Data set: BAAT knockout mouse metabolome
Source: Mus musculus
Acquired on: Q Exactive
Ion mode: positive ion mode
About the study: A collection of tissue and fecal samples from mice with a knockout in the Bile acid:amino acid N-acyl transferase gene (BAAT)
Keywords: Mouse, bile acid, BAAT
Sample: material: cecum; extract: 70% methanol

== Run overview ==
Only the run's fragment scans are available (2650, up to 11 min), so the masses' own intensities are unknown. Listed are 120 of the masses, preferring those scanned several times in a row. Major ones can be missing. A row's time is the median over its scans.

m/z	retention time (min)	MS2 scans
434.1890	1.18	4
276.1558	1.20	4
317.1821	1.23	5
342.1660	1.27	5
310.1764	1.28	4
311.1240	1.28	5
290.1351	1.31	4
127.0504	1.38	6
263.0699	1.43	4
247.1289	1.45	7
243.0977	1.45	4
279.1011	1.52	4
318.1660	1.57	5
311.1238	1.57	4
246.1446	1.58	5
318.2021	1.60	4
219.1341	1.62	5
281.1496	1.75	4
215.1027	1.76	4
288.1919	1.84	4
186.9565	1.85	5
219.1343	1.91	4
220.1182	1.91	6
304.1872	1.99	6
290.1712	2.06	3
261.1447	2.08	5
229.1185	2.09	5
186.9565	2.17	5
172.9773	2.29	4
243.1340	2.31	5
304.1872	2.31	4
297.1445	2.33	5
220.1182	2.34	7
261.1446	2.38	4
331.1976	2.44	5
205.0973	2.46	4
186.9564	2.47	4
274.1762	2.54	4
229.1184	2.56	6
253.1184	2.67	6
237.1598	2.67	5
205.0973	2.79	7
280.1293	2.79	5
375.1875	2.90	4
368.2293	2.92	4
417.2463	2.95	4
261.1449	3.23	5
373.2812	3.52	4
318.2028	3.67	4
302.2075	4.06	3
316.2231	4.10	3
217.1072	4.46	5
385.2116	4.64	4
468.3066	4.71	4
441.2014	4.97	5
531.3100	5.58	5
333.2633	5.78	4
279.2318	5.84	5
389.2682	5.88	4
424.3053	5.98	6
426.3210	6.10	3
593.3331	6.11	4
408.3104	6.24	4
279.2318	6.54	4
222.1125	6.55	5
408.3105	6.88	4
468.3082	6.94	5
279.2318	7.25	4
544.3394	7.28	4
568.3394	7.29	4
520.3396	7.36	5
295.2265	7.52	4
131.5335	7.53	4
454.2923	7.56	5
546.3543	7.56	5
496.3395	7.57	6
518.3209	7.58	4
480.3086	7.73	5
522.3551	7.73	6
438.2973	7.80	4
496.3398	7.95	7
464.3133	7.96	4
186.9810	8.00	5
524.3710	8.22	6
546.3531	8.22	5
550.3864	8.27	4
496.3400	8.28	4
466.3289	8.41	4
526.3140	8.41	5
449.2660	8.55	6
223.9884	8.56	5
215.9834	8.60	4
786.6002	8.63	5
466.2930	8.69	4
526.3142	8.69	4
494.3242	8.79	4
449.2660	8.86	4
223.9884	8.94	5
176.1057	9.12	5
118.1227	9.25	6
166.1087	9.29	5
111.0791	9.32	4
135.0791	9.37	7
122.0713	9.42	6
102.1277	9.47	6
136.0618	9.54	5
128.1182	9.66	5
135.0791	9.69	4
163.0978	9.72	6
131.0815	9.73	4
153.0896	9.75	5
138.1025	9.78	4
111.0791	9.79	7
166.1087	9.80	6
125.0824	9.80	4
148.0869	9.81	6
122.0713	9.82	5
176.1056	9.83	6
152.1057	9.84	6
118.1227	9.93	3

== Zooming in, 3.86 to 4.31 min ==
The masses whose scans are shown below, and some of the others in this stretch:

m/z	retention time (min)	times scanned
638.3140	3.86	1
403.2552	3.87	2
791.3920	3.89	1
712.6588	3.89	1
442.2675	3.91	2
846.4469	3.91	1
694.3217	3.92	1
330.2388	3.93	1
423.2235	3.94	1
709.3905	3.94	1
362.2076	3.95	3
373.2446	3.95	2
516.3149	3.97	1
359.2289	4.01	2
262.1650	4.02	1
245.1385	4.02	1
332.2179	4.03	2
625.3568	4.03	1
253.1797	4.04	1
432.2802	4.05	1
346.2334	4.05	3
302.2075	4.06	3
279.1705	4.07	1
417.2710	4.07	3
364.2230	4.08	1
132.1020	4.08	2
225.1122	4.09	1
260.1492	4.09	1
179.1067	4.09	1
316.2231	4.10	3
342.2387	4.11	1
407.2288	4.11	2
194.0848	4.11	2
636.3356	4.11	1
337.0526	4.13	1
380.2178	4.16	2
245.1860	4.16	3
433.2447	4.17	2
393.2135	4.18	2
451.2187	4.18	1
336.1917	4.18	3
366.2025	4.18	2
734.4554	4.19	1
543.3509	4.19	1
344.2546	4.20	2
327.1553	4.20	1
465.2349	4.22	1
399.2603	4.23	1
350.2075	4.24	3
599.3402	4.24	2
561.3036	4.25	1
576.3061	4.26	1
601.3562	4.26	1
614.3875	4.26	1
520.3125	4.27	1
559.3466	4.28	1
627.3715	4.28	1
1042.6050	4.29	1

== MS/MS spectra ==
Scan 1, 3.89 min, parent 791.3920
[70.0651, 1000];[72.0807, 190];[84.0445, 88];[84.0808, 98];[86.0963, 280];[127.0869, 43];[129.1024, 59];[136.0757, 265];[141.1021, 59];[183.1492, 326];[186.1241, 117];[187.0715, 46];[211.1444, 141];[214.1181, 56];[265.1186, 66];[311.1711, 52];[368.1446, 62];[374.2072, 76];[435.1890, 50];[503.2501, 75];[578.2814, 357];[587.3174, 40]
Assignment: Ion C36H55N8O12+, likely [M+H]+ of C36H54N8O12; structure open.
Assigned peaks:
m/z 578.2814 C27H40N5O9+
m/z 374.2072 C20H28N3O4+
m/z 214.1181 C9H16N3O3+
m/z 211.1444 C11H19N2O2+
m/z 187.0715 C7H11N2O4+
m/z 186.1241 C8H16N3O2+
m/z 183.1492 C10H19N2O+
m/z 141.1021 C7H13N2O+
m/z 136.0757 C8H10NO+
m/z 129.1024 C6H13N2O+
m/z 127.0869 C6H11N2O+
m/z 86.0963 C5H12N+
m/z 84.0808 C5H10N+
m/z 84.0445 C4H6NO+
m/z 72.0807 C4H10N+
m/z 70.0651 C4H8N+

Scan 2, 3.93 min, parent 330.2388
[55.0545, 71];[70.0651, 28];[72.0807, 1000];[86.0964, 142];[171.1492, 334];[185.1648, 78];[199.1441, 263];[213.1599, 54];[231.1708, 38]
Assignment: Ion C16H32N3O4+, likely [M+H]+ of C16H31N3O4; structure open.
Candidates for C16H31N3O4 [M+H]+, with the chance of each:
Val-Val-Leu, CC(C)CC(NC(=O)C(NC(=O)C(N)C(C)C)C(C)C)C(=O)O: 29%
Val-Val-Ile, CCC(C)C(NC(=O)C(NC(=O)C(N)C(C)C)C(C)C)C(=O)O: 18%
something else: 53%
Assigned peaks:
m/z 213.1599 C11H21N2O2+
m/z 199.1441 C10H19N2O2+
m/z 185.1648 C10H21N2O+
m/z 171.1492 C9H19N2O+
m/z 86.0964 C5H12N+
m/z 72.0807 C4H10N+
m/z 55.0545 C4H7+

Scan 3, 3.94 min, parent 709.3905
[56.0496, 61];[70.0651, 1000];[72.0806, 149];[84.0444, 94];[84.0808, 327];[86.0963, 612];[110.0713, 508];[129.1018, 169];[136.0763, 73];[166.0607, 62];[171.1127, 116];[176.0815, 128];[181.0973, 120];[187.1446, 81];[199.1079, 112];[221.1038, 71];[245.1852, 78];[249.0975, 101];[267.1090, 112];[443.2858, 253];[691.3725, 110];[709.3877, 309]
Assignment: By mass alone: 171.1127 C8H15N2O2+, 110.0713 C5H8N3+, 86.0963 C5H12N+, 84.0808 C5H10N+, 84.0444 C4H6NO+, 72.0806 C4H10N+, 70.0651 C4H8N+, 56.0496 C3H6N+. Often a marker: 110.0713 (histidine immonium), 86.0963 (leucine or isoleucine immonium), 84.0808 (lysine or pipecolate immonium); isomers are possible.

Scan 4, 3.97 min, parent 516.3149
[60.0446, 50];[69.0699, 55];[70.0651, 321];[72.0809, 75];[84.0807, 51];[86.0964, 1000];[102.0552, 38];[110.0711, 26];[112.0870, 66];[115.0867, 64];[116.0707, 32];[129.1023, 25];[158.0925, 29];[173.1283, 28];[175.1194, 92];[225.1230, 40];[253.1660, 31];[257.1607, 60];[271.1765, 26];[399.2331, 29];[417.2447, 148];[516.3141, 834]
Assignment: Ion C22H42N7O7+, likely [M+H]+ of C22H41N7O7; structure open.
Assigned peaks:
m/z 516.3141 C22H42N7O7+ precursor
m/z 417.2447 C17H33N6O6+
m/z 257.1607 C11H21N4O3+
m/z 225.1230 C11H17N2O3+
m/z 175.1194 C6H15N4O2+
m/z 115.0867 C5H11N2O+
m/z 112.0870 C5H10N3+
m/z 86.0964 C5H12N+
m/z 84.0807 C5H10N+
m/z 72.0809 C4H10N+
m/z 70.0651 C4H8N+
m/z 69.0699 C5H9+
m/z 60.0446 C2H6NO+

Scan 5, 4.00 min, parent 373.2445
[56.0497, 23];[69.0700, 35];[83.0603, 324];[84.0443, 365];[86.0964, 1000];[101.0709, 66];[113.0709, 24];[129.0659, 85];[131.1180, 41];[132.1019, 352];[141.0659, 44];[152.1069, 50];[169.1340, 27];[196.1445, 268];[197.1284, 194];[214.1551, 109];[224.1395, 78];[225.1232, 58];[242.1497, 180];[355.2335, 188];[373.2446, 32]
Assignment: Ion C17H33N4O5+, likely [M+H]+ of C17H32N4O5; structure open.
Candidates for C17H32N4O5 [M+H]+, with the chance of each:
Gln-Ile-Leu, CCC(C)C(NC(=O)C(N)CCC(N)=O)C(=O)NC(CC(C)C)C(=O)O: 8%
Gln-Leu-Ile, CCC(C)C(NC(=O)C(CC(C)C)NC(=O)C(N)CCC(N)=O)C(=O)O: 5%
Gln-Leu-Leu, CC(C)CC(NC(=O)C(CC(C)C)NC(=O)C(N)CCC(N)=O)C(=O)O: 5%
something else: 82%
Assigned peaks:
m/z 373.2446 C17H33N4O5+ precursor
m/z 355.2335 C17H31N4O4+
m/z 242.1497 C11H20N3O3+
m/z 225.1232 C11H17N2O3+
m/z 224.1395 C11H18N3O2+
m/z 214.1551 C10H20N3O2+
m/z 197.1284 C10H17N2O2+
m/z 196.1445 C10H18N3O+
m/z 152.1069 C9H14NO+
m/z 141.0659 C6H9N2O2+
m/z 132.1019 C6H14NO2+
m/z 131.1180 C6H15N2O+
m/z 129.0659 C5H9N2O2+
m/z 101.0709 C4H9N2O+
m/z 86.0964 C5H12N+
m/z 84.0443 C4H6NO+
m/z 83.0603 C4H7N2+

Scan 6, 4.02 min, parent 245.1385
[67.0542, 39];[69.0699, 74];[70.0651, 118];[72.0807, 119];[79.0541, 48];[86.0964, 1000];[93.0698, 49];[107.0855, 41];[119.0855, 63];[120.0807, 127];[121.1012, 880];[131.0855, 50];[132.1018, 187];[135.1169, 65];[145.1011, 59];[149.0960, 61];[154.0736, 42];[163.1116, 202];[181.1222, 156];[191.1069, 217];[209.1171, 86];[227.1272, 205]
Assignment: Mass differences fit H2O to 227.1272, 3 H2O to 191.1069, CH2O2 + H2O to 181.1222. By mass alone: 135.1169 C10H15+, 121.1012 C9H13+, 120.0807 C8H10N+, 86.0964 C5H12N+, 72.0807 C4H10N+, 70.0651 C4H8N+, 69.0699 C5H9+. Often a marker: 86.0964 (leucine or isoleucine immonium); isomers are possible.

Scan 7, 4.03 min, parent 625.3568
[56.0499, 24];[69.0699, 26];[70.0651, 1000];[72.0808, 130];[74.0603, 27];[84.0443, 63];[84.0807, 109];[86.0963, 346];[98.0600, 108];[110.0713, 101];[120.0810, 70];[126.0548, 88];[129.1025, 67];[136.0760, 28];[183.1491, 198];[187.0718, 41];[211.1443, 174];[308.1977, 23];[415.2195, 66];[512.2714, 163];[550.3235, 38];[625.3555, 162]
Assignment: Ion C29H49N6O9+, likely [M+H]+ of C29H48N6O9; structure open.
Assigned peaks:
m/z 625.3555 C29H49N6O9+ precursor
m/z 512.2714 C23H38N5O8+
m/z 415.2195 C18H31N4O7+
m/z 211.1443 C11H19N2O2+
m/z 183.1491 C10H19N2O+
m/z 129.1025 C6H13N2O+
m/z 126.0548 C6H8NO2+
m/z 120.0810 C8H10N+
m/z 110.0713 C5H8N3+
m/z 98.0600 C5H8NO+
m/z 86.0963 C5H12N+
m/z 84.0807 C5H10N+
m/z 84.0443 C4H6NO+
m/z 72.0808 C4H10N+
m/z 70.0651 C4H8N+

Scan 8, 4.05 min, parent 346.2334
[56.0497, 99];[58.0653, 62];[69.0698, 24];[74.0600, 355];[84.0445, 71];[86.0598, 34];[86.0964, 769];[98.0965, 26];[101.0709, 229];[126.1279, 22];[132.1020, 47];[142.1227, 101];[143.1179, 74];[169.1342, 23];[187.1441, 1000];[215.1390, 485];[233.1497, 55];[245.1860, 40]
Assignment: Ion C16H32N3O5+, likely [M+H]+ of C16H31N3O5; structure open.
Candidates for C16H31N3O5 [M+H]+, with the chance of each:
Thr-Ile-Ile, CCC(C)C(NC(=O)C(NC(=O)C(N)C(C)O)C(C)CC)C(=O)O: 13%
Thr-Ile-Leu, CCC(C)C(NC(=O)C(N)C(C)O)C(=O)NC(CC(C)C)C(=O)O: 7%
Thr-Leu-Ile, CCC(C)C(NC(=O)C(CC(C)C)NC(=O)C(N)C(C)O)C(=O)O: 5%
something else: 75%
Assigned peaks:
m/z 245.1860 C12H25N2O3+
m/z 233.1497 C10H21N2O4+
m/z 215.1390 C10H19N2O3+
m/z 187.1441 C9H19N2O2+
m/z 143.1179 C7H15N2O+
m/z 142.1227 C8H16NO+
m/z 132.1020 C6H14NO2+
m/z 101.0709 C4H9N2O+
m/z 86.0964 C5H12N+
m/z 84.0445 C4H6NO+
m/z 74.0600 C3H8NO+
m/z 58.0653 C3H8N+
m/z 56.0497 C3H6N+

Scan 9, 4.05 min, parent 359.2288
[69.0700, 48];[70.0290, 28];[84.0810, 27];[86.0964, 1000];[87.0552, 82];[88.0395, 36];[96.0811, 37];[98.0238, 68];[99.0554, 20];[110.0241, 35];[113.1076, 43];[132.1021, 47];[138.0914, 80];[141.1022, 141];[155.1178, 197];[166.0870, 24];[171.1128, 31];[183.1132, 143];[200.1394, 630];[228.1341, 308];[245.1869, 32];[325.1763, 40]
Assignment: [M+H]+ of C16H30N4O5; a weak lead is Asn-Leu-Ile, CCC(C)C(NC(=O)C(CC(C)C)NC(=O)C(N)CC(N)=O)C(=O)O or something close to it. Class: Polypeptides.
Assigned peaks:
m/z 228.1341 C10H18N3O3+
m/z 200.1394 C9H18N3O2+
m/z 183.1132 C9H15N2O2+
m/z 155.1178 C8H15N2O+
m/z 141.1022 C7H13N2O+
m/z 138.0914 C8H12NO+
m/z 132.1021 C6H14NO2+
m/z 113.1076 C6H13N2+
m/z 98.0238 C4H4NO2+
m/z 87.0552 C3H7N2O+
m/z 86.0964 C5H12N+
m/z 69.0700 C5H9+

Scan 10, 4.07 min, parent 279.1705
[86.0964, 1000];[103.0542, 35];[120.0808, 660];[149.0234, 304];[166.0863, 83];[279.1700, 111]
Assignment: Ion C15H23N2O3+, likely [M+H]+ of C15H22N2O3; structure open.
Candidates for C15H22N2O3 [M+H]+, with the chance of each:
H-Leu-Phe-OH, CC(C)CC(N)C(=O)NC(Cc1ccccc1)C(=O)O: 12%
H-Phe-Leu-OH, CC(C)CC(NC(=O)C(N)Cc1ccccc1)C(=O)O: 6%
H-Ile-Phe, CCC(C)C(N)C(=O)NC(Cc1ccccc1)C(=O)O: 5%
Phenylalanylisoleucine, CCC(C)C(NC(=O)C(N)Cc1ccccc1)C(=O)O: 3%
something else: 74%
Assigned peaks:
m/z 279.1700 C15H23N2O3+ precursor
m/z 166.0863 C9H12NO2+
m/z 149.0234 C8H5O3+
m/z 120.0808 C8H10N+
m/z 86.0964 C5H12N+

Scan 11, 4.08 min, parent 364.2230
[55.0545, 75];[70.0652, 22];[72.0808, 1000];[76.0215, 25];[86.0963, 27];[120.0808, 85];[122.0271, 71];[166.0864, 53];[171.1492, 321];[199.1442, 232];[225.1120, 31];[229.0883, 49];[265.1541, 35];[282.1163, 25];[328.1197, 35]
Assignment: [M+H]+ of C19H29N3O4; probably Val-Val-Phe, CC(C)C(N)C(=O)NC(C(=O)NC(Cc1ccccc1)C(=O)O)C(C)C or a near isomer.
Assigned peaks:
m/z 199.1442 C10H19N2O2+
m/z 171.1492 C9H19N2O+
m/z 166.0864 C9H12NO2+
m/z 120.0808 C8H10N+
m/z 72.0808 C4H10N+
m/z 55.0545 C4H7+

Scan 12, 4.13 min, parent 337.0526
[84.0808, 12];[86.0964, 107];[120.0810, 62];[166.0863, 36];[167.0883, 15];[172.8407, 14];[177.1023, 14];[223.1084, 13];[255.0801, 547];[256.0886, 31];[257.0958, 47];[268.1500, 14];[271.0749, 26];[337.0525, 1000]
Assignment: By mass alone: 120.0810 C8H10N+, 86.0964 C5H12N+. Often a marker: 86.0964 (leucine or isoleucine immonium); isomers are possible.

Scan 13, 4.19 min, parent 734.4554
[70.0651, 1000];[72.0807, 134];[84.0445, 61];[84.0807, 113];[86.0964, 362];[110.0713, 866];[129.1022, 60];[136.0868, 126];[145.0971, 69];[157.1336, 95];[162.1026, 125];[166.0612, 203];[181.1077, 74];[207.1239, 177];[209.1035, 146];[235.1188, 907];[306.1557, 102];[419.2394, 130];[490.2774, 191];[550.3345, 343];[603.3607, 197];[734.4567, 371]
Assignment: Ion C35H60N9O8+, likely [M+H]+ of C35H59N9O8; structure open.
Assigned peaks:
m/z 734.4567 C35H60N9O8+ precursor
m/z 603.3607 C29H47N8O6+
m/z 550.3345 C26H44N7O6+
m/z 490.2774 C23H36N7O5+
m/z 235.1188 C11H15N4O2+
m/z 209.1035 C9H13N4O2+
m/z 207.1239 C10H15N4O+
m/z 166.0612 C7H8N3O2+
m/z 162.1026 C9H12N3+
m/z 157.1336 C8H17N2O+
m/z 145.0971 C6H13N2O2+
m/z 136.0868 C7H10N3+
m/z 129.1022 C6H13N2O+
m/z 110.0713 C5H8N3+
m/z 86.0964 C5H12N+
m/z 84.0807 C5H10N+
m/z 84.0445 C4H6NO+
m/z 72.0807 C4H10N+
m/z 70.0651 C4H8N+

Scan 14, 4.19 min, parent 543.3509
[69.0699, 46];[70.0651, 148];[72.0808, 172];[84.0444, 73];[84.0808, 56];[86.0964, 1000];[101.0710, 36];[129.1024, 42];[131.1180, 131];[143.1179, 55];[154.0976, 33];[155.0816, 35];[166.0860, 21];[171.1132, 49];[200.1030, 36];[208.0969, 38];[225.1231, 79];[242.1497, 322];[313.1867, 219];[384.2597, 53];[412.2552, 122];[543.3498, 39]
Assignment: Ion C25H47N6O7+, likely [M+H]+ of C25H46N6O7; structure open. A better scan would help confirm this.
Assigned peaks:
m/z 543.3498 C25H47N6O7+ precursor
m/z 412.2552 C19H34N5O5+
m/z 384.2597 C18H34N5O4+
m/z 313.1867 C14H25N4O4+
m/z 242.1497 C11H20N3O3+
m/z 225.1231 C11H17N2O3+
m/z 171.1132 C8H15N2O2+
m/z 143.1179 C7H15N2O+
m/z 131.1180 C6H15N2O+
m/z 129.1024 C6H13N2O+
m/z 86.0964 C5H12N+
m/z 84.0808 C5H10N+
m/z 84.0444 C4H6NO+
m/z 72.0808 C4H10N+
m/z 70.0651 C4H8N+
m/z 69.0699 C5H9+

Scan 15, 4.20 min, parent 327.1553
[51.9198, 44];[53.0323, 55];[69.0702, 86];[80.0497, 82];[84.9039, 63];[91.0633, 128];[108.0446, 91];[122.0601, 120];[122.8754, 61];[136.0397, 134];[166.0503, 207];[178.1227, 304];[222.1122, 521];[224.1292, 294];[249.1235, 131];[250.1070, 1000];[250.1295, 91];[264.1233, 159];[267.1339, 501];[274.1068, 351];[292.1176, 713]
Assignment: Ion C15H23N2O6+, likely [M+H]+ of C15H22N2O6; structure open.
Assigned peaks:
m/z 292.1176 C15H18NO5+
m/z 274.1068 C15H16NO4+
m/z 267.1339 C13H19N2O4+
m/z 264.1233 C14H18NO4+
m/z 250.1295 C10H20NO6+
m/z 250.1070 C13H16NO4+
m/z 249.1235 C13H17N2O3+
m/z 222.1122 C12H16NO3+
m/z 178.1227 C11H16NO+
m/z 166.0503 C8H8NO3+
m/z 136.0397 C7H6NO2+
m/z 122.0601 C7H8NO+
m/z 108.0446 C6H6NO+
m/z 80.0497 C5H6N+
m/z 69.0702 C5H9+

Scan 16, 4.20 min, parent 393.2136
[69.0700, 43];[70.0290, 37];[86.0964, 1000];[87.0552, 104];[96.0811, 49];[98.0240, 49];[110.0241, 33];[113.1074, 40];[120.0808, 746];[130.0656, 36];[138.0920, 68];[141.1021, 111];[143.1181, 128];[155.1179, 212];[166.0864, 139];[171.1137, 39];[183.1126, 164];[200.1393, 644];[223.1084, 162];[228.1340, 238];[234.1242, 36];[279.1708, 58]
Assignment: [M+H]+ of C19H28N4O5; a weak lead is Asn-Ile-Phe, CCC(C)C(NC(=O)C(N)CC(N)=O)C(=O)NC(Cc1ccccc1)C(=O)O or something close to it. Class: Polypeptides.
Candidates for C19H28N4O5 [M+H]+, with the chance of each:
Asn-Ile-Phe, CCC(C)C(NC(=O)C(N)CC(N)=O)C(=O)NC(Cc1ccccc1)C(=O)O: 10%
Asn-Leu-Phe, CC(C)CC(NC(=O)C(N)CC(N)=O)C(=O)NC(Cc1ccccc1)C(=O)O: 8%
something else: 82%
Assigned peaks:
m/z 279.1708 C15H23N2O3+
m/z 228.1340 C10H18N3O3+
m/z 223.1084 C11H15N2O3+
m/z 200.1393 C9H18N3O2+
m/z 183.1126 C9H15N2O2+
m/z 166.0864 C9H12NO2+
m/z 155.1179 C8H15N2O+
m/z 143.1181 C7H15N2O+
m/z 141.1021 C7H13N2O+
m/z 138.0920 C8H12NO+
m/z 120.0808 C8H10N+
m/z 113.1074 C6H13N2+
m/z 98.0240 C4H4NO2+
m/z 96.0811 C6H10N+
m/z 87.0552 C3H7N2O+
m/z 86.0964 C5H12N+
m/z 69.0700 C5H9+

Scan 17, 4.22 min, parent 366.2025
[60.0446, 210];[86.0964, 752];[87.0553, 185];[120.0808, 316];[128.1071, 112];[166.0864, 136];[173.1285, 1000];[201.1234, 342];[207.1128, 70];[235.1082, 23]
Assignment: [M+H]+ of C18H27N3O5; a weak lead is Ser-Leu-Phe, CC(C)CC(NC(=O)C(N)CO)C(=O)NC(Cc1ccccc1)C(=O)O or something close to it.
Candidates for C18H27N3O5 [M+H]+, with the chance of each:
Ser-Leu-Phe, CC(C)CC(NC(=O)C(N)CO)C(=O)NC(Cc1ccccc1)C(=O)O: 26%
Ser-Ile-Phe, CCC(C)C(NC(=O)C(N)CO)C(=O)NC(Cc1ccccc1)C(=O)O: 7%
something else: 67%
Assigned peaks:
m/z 207.1128 C11H15N2O2+
m/z 201.1234 C9H17N2O3+
m/z 173.1285 C8H17N2O2+
m/z 166.0864 C9H12NO2+
m/z 128.1071 C7H14NO+
m/z 120.0808 C8H10N+
m/z 87.0553 C3H7N2O+
m/z 86.0964 C5H12N+
m/z 60.0446 C2H6NO+

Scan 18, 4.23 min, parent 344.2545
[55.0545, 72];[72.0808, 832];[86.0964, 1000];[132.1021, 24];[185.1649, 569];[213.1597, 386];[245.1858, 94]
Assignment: Ion C17H34N3O4+, likely [M+H]+ of C17H33N3O4; structure open.
Candidates for C17H33N3O4 [M+H]+, with the chance of each:
Val-Ile-Ile, CCC(C)C(NC(=O)C(NC(=O)C(N)C(C)C)C(C)CC)C(=O)O: 6%
Val-Ile-Leu, CCC(C)C(NC(=O)C(N)C(C)C)C(=O)NC(CC(C)C)C(=O)O: 4%
Val-Leu-Ile, CCC(C)C(NC(=O)C(CC(C)C)NC(=O)C(N)C(C)C)C(=O)O: 3%
something else: 87%
Assigned peaks:
m/z 245.1858 C12H25N2O3+
m/z 213.1597 C11H21N2O2+
m/z 185.1649 C10H21N2O+
m/z 86.0964 C5H12N+
m/z 72.0808 C4H10N+
m/z 55.0545 C4H7+

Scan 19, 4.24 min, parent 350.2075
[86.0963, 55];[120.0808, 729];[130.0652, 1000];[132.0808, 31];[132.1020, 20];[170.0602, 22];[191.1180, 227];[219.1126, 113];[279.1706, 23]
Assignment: [M+H]+ of C18H27N3O4; a weak lead is Ala-Phe-Ile, CCC(C)C(NC(=O)C(Cc1ccccc1)NC(=O)C(C)N)C(=O)O or something close to it.
Assigned peaks:
m/z 219.1126 C12H15N2O2+
m/z 191.1180 C11H15N2O+
m/z 130.0652 C9H8N+
m/z 120.0808 C8H10N+
m/z 86.0963 C5H12N+

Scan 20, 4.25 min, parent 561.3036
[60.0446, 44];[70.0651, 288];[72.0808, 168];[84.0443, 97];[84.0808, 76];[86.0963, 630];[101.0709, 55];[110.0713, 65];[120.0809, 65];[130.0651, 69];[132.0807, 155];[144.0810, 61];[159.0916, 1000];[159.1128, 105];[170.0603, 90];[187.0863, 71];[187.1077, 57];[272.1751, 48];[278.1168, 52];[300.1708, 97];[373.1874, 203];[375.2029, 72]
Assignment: Ion C27H41N6O7+, likely [M+H]+ of C27H40N6O7; structure open.
Assigned peaks:
m/z 375.2029 C19H27N4O4+
m/z 373.1874 C19H25N4O4+
m/z 300.1708 C17H22N3O2+
m/z 278.1168 C18H16NO2+
m/z 272.1751 C16H22N3O+
m/z 187.1077 C8H15N2O3+
m/z 187.0863 C11H11N2O+
m/z 170.0603 C11H8NO+
m/z 159.1128 C7H15N2O2+
m/z 159.0916 C10H11N2+
m/z 144.0810 C10H10N+
m/z 132.0807 C9H10N+
m/z 130.0651 C9H8N+
m/z 120.0809 C8H10N+
m/z 110.0713 C5H8N3+
m/z 101.0709 C4H9N2O+
m/z 86.0963 C5H12N+
m/z 84.0808 C5H10N+
m/z 84.0443 C4H6NO+
m/z 72.0808 C4H10N+
m/z 70.0651 C4H8N+
m/z 60.0446 C2H6NO+

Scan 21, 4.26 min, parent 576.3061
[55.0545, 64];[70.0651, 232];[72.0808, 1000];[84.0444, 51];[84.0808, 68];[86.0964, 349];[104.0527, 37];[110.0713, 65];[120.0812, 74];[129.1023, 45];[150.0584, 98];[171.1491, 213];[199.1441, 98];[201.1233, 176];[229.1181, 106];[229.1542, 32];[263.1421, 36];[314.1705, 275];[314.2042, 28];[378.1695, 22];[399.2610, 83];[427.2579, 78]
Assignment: Ion C25H46N5O8S+, likely [M+H]+ of C25H45N5O8S; structure open.
Assigned peaks:
m/z 427.2579 C17H39N4O6S+
m/z 399.2610 C19H35N4O5+
m/z 314.1705 C14H24N3O5+
m/z 229.1181 C10H17N2O4+
m/z 201.1233 C9H17N2O3+
m/z 199.1441 C10H19N2O2+
m/z 171.1491 C9H19N2O+
m/z 150.0584 C5H12NO2S+
m/z 129.1023 C6H13N2O+
m/z 120.0812 C8H10N+
m/z 110.0713 C5H8N3+
m/z 86.0964 C5H12N+
m/z 84.0808 C5H10N+
m/z 84.0444 C4H6NO+
m/z 72.0808 C4H10N+
m/z 70.0651 C4H8N+
m/z 55.0545 C4H7+

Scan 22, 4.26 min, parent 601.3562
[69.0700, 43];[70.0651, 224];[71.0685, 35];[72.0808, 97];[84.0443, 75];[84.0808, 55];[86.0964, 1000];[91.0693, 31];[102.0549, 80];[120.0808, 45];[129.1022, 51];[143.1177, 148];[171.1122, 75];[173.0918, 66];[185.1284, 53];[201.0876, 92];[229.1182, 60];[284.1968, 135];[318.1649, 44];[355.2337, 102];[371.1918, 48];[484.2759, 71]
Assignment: Formula candidates: C27H49N6O9+ 0.34. By mass alone: 173.0918 C7H13N2O3+, 143.1177 C7H15N2O+, 129.1022 C6H13N2O+, 102.0549 C4H8NO2+, 86.0964 C5H12N+, 84.0808 C5H10N+, 84.0443 C4H6NO+, 72.0808 C4H10N+, 70.0651 C4H8N+. Often a marker: 86.0964 (leucine or isoleucine immonium), 70.0651 (proline immonium); isomers are possible.

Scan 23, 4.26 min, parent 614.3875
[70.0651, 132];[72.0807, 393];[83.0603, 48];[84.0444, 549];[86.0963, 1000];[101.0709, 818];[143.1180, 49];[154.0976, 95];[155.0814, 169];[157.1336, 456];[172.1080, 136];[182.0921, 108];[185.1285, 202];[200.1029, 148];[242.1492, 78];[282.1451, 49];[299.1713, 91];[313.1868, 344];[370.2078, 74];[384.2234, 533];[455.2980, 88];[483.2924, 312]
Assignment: [M+H]+ of C28H51N7O8; a weak lead is CCC(C)C(NC(=O)C(NC(=O)C(C)NC(=O)C(C)N)C(C)C)C(=O)NC(CCC(N)=O)C(=O)NC(CC(C)C)C(=O)O or something close to it.
Assigned peaks:
m/z 483.2924 C22H39N6O6+
m/z 455.2980 C21H39N6O5+
m/z 384.2234 C17H30N5O5+
m/z 370.2078 C16H28N5O5+
m/z 299.1713 C13H23N4O4+
m/z 242.1492 C11H20N3O3+
m/z 200.1029 C8H14N3O3+
m/z 185.1285 C9H17N2O2+
m/z 182.0921 C8H12N3O2+
m/z 172.1080 C7H14N3O2+
m/z 157.1336 C8H17N2O+
m/z 155.0814 C7H11N2O2+
m/z 154.0976 C7H12N3O+
m/z 143.1180 C7H15N2O+
m/z 101.0709 C4H9N2O+
m/z 86.0963 C5H12N+
m/z 84.0444 C4H6NO+
m/z 83.0603 C4H7N2+
m/z 72.0807 C4H10N+
m/z 70.0651 C4H8N+

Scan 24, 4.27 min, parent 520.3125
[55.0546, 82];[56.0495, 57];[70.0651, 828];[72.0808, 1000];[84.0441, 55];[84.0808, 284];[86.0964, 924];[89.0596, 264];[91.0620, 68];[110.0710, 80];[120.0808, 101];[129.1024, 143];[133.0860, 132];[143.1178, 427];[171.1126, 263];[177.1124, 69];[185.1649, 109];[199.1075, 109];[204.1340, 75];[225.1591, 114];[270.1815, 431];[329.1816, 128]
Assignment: Formula candidates: C26H42N5O6+ 0.27. By mass alone: 171.1126 C8H15N2O2+, 143.1178 C7H15N2O+, 133.0860 C6H13O3+, 129.1024 C6H13N2O+, 120.0808 C8H10N+, 110.0710 C5H8N3+, 89.0596 C4H9O2+, 86.0964 C5H12N+, 84.0808 C5H10N+, 84.0441 C4H6NO+, 72.0808 C4H10N+, 70.0651 C4H8N+, 56.0495 C3H6N+, 55.0546 C4H7+. Often a marker: 89.0596 (polyethylene glycol unit), 86.0964 (leucine or isoleucine immonium), 84.0808 (lysine or pipecolate immonium); isomers are possible.

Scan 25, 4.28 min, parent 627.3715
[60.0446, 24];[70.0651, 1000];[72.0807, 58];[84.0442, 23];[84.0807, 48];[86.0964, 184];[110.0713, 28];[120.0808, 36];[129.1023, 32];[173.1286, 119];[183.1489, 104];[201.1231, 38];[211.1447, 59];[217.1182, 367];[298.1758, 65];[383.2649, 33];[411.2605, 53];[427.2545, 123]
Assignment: [M+H]+ of C29H50N6O9; a weak lead is CCC(C)C(NC(=O)C1CCCN1C(=O)C(NC(=O)C1CCCN1C(=O)C(NC(=O)C(N)CO)C(C)CC)C(C)O)C(=O)O or something close to it.
Assigned peaks:
m/z 427.2545 C20H35N4O6+
m/z 411.2605 C20H35N4O5+
m/z 298.1758 C14H24N3O4+
m/z 217.1182 C9H17N2O4+
m/z 211.1447 C11H19N2O2+
m/z 183.1489 C10H19N2O+
m/z 173.1286 C8H17N2O2+
m/z 86.0964 C5H12N+
m/z 84.0807 C5H10N+
m/z 72.0807 C4H10N+
m/z 70.0651 C4H8N+

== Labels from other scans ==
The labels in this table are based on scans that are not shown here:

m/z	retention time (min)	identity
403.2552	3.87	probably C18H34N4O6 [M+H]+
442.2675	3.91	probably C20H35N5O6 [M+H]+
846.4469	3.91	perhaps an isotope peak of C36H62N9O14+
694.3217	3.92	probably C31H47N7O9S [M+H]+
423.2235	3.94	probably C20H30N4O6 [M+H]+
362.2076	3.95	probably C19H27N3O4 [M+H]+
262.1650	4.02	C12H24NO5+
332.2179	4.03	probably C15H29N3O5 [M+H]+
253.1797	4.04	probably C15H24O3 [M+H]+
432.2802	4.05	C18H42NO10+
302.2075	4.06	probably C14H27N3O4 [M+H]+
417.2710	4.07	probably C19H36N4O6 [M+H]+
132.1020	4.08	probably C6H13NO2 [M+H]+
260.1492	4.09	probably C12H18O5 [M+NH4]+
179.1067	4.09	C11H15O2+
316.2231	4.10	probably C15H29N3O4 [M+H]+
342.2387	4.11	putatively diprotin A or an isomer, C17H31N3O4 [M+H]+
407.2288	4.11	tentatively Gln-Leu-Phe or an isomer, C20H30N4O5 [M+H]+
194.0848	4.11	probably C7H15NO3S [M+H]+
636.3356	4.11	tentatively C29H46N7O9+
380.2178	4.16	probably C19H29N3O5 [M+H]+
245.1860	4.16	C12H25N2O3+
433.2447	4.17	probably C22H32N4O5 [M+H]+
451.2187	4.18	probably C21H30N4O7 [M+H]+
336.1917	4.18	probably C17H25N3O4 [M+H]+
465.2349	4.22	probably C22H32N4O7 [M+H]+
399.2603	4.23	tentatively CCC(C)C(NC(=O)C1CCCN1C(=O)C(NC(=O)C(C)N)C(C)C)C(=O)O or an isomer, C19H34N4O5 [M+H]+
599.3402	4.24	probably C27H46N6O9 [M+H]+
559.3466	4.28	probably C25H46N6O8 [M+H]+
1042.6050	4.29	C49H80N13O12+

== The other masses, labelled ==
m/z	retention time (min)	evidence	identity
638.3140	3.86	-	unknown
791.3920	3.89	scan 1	probably C36H54N8O12 [M+H]+
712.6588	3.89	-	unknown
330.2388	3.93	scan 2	probably C16H31N3O4 [M+H]+
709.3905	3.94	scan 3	unknown
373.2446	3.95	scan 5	probably C17H32N4O5 [M+H]+
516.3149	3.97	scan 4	probably C22H41N7O7 [M+H]+
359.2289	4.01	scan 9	tentatively Asn-Leu-Ile or an isomer, C16H30N4O5 [M+H]+
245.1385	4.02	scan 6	unknown
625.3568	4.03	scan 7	probably C29H48N6O9 [M+H]+
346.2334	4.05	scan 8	probably C16H31N3O5 [M+H]+
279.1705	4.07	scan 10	probably C15H22N2O3 [M+H]+
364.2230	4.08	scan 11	likely Val-Val-Phe or an isomer, C19H29N3O4 [M+H]+
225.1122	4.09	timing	probably [M+H-H2O]+ of the molecule that gives 260.1492 (C12H18O5)
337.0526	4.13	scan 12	unknown
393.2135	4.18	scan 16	tentatively Asn-Ile-Phe or an isomer, C19H28N4O5 [M+H]+
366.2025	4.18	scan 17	tentatively Ser-Leu-Phe or an isomer, C18H27N3O5 [M+H]+
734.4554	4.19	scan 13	probably C35H59N9O8 [M+H]+
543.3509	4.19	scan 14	probably C25H46N6O7 [M+H]+
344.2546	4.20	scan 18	probably C17H33N3O4 [M+H]+
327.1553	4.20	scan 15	probably C15H22N2O6 [M+H]+
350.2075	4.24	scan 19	tentatively Ala-Phe-Ile or an isomer, C18H27N3O4 [M+H]+
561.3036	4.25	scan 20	probably C27H40N6O7 [M+H]+
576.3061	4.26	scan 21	probably C25H45N5O8S [M+H]+
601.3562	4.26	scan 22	unknown
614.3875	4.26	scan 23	tentatively CCC(C)C(NC(=O)C(NC(=O)C(C)NC(=O)C(C)N)C(C)C)C(=O)NC(CCC(N)=O)C(=O)NC(CC(C)C)C(=O)O or an isomer, C28H51N7O8 [M+H]+
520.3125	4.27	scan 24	unknown
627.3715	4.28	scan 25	tentatively CCC(C)C(NC(=O)C1CCCN1C(=O)C(NC(=O)C1CCCN1C(=O)C(NC(=O)C(N)CO)C(C)CC)C(C)O)C(=O)O or an isomer, C29H50N6O9 [M+H]+

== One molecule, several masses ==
- At 4.09 min, 2 masses probably come from one molecule, C12H18O5: 260.1492 [M+NH4]+ and 225.1122 [M+H-H2O]+.